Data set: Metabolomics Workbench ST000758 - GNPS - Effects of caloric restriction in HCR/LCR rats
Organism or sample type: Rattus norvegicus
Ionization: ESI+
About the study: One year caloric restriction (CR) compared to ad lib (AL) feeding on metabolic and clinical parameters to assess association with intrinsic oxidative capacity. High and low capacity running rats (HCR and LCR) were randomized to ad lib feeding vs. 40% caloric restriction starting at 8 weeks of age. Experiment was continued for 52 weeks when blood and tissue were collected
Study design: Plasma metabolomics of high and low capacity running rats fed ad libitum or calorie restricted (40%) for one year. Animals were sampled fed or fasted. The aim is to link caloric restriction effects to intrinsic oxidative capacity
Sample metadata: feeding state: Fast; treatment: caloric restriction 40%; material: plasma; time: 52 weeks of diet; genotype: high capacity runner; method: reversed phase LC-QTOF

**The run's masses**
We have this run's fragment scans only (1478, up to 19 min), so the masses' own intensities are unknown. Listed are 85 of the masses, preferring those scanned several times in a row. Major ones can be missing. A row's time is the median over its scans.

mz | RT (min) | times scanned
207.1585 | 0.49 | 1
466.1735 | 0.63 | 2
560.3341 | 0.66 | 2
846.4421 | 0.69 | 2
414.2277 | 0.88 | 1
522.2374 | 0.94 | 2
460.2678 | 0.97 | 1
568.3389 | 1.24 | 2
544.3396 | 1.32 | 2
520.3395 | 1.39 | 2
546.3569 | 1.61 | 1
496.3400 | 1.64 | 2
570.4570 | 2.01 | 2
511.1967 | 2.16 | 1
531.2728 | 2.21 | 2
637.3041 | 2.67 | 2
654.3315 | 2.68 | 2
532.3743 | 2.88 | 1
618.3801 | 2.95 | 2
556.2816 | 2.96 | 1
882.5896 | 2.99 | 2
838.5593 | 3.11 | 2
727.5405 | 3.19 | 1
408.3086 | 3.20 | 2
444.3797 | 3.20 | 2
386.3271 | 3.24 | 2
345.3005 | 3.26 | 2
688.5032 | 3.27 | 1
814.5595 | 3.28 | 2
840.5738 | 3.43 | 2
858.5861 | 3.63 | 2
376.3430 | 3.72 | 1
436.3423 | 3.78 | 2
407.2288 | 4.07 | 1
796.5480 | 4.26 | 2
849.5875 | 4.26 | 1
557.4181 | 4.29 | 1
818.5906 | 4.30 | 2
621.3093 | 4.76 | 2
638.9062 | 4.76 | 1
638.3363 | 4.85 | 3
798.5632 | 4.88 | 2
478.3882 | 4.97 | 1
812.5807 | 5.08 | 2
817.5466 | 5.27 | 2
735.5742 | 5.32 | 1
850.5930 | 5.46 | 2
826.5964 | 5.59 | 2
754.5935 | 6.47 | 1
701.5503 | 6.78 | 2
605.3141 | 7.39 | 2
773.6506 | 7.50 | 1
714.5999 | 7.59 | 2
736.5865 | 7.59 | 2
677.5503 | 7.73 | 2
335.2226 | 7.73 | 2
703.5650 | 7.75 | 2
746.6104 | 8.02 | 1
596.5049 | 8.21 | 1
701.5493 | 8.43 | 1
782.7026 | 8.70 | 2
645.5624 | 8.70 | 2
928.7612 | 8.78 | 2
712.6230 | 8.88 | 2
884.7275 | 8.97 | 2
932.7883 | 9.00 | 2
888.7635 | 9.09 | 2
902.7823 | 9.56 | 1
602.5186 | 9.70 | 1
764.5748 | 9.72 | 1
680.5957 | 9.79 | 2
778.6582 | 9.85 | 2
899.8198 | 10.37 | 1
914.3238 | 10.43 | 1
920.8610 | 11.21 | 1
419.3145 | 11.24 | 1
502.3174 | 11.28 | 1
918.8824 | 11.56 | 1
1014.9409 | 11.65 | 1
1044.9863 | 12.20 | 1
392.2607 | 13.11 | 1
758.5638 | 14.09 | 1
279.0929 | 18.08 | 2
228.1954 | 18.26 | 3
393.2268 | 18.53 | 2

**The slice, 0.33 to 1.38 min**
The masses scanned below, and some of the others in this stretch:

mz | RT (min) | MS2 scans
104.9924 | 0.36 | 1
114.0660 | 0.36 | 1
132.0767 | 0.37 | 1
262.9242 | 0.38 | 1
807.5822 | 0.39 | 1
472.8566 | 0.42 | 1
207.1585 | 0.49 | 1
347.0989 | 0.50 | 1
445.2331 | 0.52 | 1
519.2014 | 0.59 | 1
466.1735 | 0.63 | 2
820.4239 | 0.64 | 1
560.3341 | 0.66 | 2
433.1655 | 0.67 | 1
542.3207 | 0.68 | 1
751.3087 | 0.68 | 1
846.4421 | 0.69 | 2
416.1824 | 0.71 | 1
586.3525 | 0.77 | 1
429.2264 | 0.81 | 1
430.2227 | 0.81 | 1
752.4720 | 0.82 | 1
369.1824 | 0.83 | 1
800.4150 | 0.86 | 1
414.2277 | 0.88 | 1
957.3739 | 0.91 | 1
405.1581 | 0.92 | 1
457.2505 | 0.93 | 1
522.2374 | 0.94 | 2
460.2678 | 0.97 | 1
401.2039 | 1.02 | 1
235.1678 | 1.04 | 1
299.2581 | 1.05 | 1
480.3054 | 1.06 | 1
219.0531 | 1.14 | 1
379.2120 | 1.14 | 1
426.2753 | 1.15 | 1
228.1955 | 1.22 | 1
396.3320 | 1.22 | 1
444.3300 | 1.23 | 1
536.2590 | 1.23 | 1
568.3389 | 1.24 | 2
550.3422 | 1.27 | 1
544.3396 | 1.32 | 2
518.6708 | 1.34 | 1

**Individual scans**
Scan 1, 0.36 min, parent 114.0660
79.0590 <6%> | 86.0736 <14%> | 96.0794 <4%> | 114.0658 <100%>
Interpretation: Likely formula C4H7N3O ([M+H]+, ion C4H8N3O+).

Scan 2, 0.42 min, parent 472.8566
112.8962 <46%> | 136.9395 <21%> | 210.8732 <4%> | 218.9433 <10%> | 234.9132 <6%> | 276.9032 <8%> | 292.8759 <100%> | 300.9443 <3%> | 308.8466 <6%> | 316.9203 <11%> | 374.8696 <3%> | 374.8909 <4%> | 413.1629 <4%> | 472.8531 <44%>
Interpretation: Likely inorganic or metal-containing ion. Confidence 0.80.

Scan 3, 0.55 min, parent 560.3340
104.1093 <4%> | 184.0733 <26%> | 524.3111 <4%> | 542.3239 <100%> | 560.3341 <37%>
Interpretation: Likely the lipid LPC 20:4;O (C28H50NO8P, [M+H]+). A better scan would help confirm this. Confidence 0.75.
Peak assignments:
m/z 560.3341 C28H51NO8P+ precursor
m/z 542.3239 C28H49NO7P+ (loss of H2O)
m/z 184.0733 C5H15NO4P+

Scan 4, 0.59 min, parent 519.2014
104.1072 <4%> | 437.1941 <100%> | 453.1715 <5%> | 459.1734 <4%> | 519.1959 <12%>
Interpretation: Ion formula probably C28H32NaO8+. Confidence 0.61.

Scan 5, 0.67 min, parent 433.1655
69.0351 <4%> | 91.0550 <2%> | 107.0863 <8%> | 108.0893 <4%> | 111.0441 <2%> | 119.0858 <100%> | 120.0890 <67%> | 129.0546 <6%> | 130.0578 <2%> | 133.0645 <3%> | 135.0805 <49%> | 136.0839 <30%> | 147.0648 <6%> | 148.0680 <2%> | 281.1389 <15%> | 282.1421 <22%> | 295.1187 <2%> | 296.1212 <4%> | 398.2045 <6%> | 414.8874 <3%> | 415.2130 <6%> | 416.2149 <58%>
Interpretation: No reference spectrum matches. No confident formula. Fragments with one fitting formula: 119.0858 C9H11+, 107.0863 C8H11+.

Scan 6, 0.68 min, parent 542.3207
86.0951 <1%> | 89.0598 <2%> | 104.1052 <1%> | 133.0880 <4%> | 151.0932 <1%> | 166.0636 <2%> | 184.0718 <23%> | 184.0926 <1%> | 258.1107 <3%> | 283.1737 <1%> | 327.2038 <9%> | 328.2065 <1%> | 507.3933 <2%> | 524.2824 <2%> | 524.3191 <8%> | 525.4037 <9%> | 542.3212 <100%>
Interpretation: Appears at about the same time as scan 3, and the two masses fit one molecule, C28H50NO8P, as [M+H]+ there and [M+H-H2O]+ here. Going by this scan only: Ion formula probably C26H50NNaO7P+. This spectrum alone may not be enough to confirm it. Confidence 0.58.

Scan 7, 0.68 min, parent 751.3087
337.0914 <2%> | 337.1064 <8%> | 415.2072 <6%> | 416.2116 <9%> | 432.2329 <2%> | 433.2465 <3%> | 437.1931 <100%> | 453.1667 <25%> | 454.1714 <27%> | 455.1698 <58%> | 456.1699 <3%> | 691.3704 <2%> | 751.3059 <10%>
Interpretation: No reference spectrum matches. Candidate ion formulas, none certain: C40H51N2O8S2+ 0.24.

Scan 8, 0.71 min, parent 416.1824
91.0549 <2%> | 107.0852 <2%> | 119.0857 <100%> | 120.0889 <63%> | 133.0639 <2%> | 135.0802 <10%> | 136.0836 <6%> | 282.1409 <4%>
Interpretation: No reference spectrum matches. Candidate ion formulas, none certain: C21H26N3O6+ 0.23. Fragments with one fitting formula: 119.0857 C9H11+.

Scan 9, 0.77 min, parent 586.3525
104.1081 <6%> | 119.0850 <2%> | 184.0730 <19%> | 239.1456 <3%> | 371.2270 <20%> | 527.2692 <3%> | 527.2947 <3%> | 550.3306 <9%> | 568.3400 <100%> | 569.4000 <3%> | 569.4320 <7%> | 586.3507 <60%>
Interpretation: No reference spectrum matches. Candidate ion formulas, none certain: C37H48NO5+ 0.78. Under C37H48NO5+: fragment formulas: 568.3400 C37H46NO4+, 550.3306 C37H44NO3+, 104.1081 C5H14NO+.

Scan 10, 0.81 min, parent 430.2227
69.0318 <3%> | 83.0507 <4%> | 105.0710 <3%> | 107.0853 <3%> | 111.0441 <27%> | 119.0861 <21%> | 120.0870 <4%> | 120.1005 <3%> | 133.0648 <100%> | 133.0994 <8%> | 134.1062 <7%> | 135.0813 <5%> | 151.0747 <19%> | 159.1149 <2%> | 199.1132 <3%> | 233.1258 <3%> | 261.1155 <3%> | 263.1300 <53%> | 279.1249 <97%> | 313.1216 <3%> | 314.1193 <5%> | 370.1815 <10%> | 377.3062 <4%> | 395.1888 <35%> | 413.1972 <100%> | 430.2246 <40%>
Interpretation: Likely formula C24H28O6 ([M+NH4]+, ion C24H32NO6+). A better scan would help confirm this. Confidence 0.80.
Peak assignments:
m/z 430.2246 C24H32NO6+ precursor
m/z 413.1972 C24H29O6+ (loss of NH3)
m/z 395.1888 C24H27O5+ (loss of H2O + NH3)
m/z 314.1193 C21H16NO2+
m/z 279.1249 C15H19O5+ (loss of C9H13NO)
m/z 263.1300 C15H19O4+ (loss of C9H13NO2)
m/z 151.0747 C9H11O2+
m/z 135.0813 C9H11O+
m/z 133.0648 C9H9O+
m/z 119.0861 C9H11+
m/z 111.0441 C6H7O2+

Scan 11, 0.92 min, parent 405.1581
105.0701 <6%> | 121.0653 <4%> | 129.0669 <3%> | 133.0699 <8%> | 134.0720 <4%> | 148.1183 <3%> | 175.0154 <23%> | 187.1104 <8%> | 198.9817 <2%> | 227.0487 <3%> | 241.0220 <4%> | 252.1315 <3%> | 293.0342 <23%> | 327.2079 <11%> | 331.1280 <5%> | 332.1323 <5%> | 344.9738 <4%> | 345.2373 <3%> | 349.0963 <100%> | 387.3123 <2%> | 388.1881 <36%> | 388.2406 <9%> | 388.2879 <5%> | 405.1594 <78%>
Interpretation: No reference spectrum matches. No confident formula. Precursor loses C4H8 to 349.0963. Fragments with one fitting formula: 105.0701 C8H9+.

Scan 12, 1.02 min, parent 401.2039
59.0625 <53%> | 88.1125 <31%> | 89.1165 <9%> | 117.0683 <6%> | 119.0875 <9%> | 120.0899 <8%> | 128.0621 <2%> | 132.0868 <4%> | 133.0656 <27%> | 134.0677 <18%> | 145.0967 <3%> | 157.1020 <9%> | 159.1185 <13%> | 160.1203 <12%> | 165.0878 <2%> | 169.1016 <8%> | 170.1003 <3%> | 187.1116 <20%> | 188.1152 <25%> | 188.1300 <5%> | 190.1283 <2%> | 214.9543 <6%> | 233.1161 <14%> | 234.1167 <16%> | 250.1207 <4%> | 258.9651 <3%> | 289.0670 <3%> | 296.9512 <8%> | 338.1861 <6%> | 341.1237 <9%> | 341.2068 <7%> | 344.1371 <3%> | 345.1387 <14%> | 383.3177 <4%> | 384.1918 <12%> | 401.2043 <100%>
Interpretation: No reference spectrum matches. No confident formula. Fragments with one fitting formula: 169.1016 C13H13+, 157.1020 C12H13+, 145.0967 C6H13N2O2+, 88.1125 C5H14N+.

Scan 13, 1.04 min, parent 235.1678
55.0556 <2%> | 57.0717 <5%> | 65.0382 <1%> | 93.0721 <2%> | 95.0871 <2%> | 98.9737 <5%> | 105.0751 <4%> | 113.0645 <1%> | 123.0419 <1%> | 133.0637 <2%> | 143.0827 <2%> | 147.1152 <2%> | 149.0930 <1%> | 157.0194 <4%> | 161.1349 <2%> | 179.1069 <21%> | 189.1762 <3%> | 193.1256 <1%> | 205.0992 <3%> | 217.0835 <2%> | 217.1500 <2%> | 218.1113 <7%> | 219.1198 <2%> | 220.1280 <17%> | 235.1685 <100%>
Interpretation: [M+H]+ of C15H22O2, probably 3,5-Ditert-butyl-4-hydroxybenzaldehyde, CC(C)(C)c1cc(C=O)cc(C(C)(C)C)c1O.

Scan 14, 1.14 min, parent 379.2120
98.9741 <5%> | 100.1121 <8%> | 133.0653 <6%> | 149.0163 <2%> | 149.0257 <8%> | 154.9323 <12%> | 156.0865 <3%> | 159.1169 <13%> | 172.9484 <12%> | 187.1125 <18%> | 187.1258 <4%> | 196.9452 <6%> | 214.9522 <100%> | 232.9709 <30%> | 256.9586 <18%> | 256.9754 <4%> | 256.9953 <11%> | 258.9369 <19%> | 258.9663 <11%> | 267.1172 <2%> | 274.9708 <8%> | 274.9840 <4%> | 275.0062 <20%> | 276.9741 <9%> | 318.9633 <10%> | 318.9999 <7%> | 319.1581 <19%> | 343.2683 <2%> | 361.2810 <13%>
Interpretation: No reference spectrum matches. No confident formula. Fragments with one fitting formula: 159.1169 C12H15+, 100.1121 C6H14N+.

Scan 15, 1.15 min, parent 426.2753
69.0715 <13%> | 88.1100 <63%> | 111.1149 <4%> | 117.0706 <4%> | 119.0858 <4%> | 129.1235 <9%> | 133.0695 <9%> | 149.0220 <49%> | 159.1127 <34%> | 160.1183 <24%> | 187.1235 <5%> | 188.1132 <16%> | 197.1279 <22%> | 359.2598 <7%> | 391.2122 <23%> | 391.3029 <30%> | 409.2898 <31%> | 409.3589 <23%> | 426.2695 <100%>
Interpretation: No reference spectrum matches. No confident formula. Fragments with one fitting formula: 119.0858 C9H11+, 117.0706 C9H9+.

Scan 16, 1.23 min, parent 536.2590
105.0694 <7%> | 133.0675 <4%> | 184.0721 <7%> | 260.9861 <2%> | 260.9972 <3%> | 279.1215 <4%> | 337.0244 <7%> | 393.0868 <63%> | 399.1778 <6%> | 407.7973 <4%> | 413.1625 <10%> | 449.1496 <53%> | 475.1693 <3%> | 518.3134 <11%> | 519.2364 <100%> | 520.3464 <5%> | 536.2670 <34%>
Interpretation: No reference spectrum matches. No confident formula. Precursor loses NH3 to 519.2364.

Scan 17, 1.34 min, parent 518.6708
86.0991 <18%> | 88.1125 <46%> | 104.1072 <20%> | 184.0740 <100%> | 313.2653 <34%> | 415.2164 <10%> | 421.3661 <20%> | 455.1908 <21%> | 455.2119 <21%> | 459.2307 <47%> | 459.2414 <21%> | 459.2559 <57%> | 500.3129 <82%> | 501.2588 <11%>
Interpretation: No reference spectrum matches. No confident formula. Fragments with one fitting formula: 104.1072 C5H14NO+, 88.1125 C5H14N+. Often a marker: 104.1072 (choline); isomers are possible.

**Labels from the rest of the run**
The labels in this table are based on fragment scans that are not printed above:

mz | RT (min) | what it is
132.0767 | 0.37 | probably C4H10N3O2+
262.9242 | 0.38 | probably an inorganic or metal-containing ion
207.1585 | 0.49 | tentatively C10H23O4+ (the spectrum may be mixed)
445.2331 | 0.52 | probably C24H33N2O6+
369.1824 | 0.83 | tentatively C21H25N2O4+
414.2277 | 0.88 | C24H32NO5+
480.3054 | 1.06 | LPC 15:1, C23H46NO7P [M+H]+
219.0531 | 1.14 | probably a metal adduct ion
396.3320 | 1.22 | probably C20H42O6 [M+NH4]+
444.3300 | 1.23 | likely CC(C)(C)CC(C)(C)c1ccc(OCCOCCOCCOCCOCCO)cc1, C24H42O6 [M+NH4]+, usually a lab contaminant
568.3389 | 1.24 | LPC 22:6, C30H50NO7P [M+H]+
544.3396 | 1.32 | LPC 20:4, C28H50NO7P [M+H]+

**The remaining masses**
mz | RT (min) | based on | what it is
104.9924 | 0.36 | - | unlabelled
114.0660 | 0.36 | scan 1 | probably C4H7N3O [M+H]+
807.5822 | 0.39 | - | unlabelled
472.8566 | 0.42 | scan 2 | probably an inorganic or metal-containing ion
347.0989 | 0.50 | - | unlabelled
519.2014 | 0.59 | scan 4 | tentatively C28H32NaO8+
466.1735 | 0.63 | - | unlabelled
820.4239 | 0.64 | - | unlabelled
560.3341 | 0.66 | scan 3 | likely LPC 20:4;O, C28H50NO8P [M+H]+
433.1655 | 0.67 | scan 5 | unlabelled
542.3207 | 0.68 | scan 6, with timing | tentatively C26H50NNaO7P+, though it may just be [M+H-H2O]+ of the molecule that gives 560.3341 (likely LPC 20:4;O)
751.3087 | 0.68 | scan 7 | unlabelled
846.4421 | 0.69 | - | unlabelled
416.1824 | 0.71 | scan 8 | unlabelled
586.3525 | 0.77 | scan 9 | unlabelled
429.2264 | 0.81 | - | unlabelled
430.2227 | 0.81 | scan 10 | probably C24H28O6 [M+NH4]+
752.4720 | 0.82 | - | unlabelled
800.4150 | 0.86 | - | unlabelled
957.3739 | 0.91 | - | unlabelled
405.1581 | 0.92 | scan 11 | unlabelled
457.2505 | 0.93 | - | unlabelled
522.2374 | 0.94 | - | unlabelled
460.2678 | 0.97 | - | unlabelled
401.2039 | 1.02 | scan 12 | unlabelled
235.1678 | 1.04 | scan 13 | likely 3,5-Ditert-butyl-4-hydroxybenzaldehyde, C15H22O2 [M+H]+, usually a lab contaminant
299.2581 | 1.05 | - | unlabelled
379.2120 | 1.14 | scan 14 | unlabelled
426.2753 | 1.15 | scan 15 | unlabelled
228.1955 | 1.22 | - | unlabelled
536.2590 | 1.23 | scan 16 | unlabelled
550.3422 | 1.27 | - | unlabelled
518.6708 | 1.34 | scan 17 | unlabelled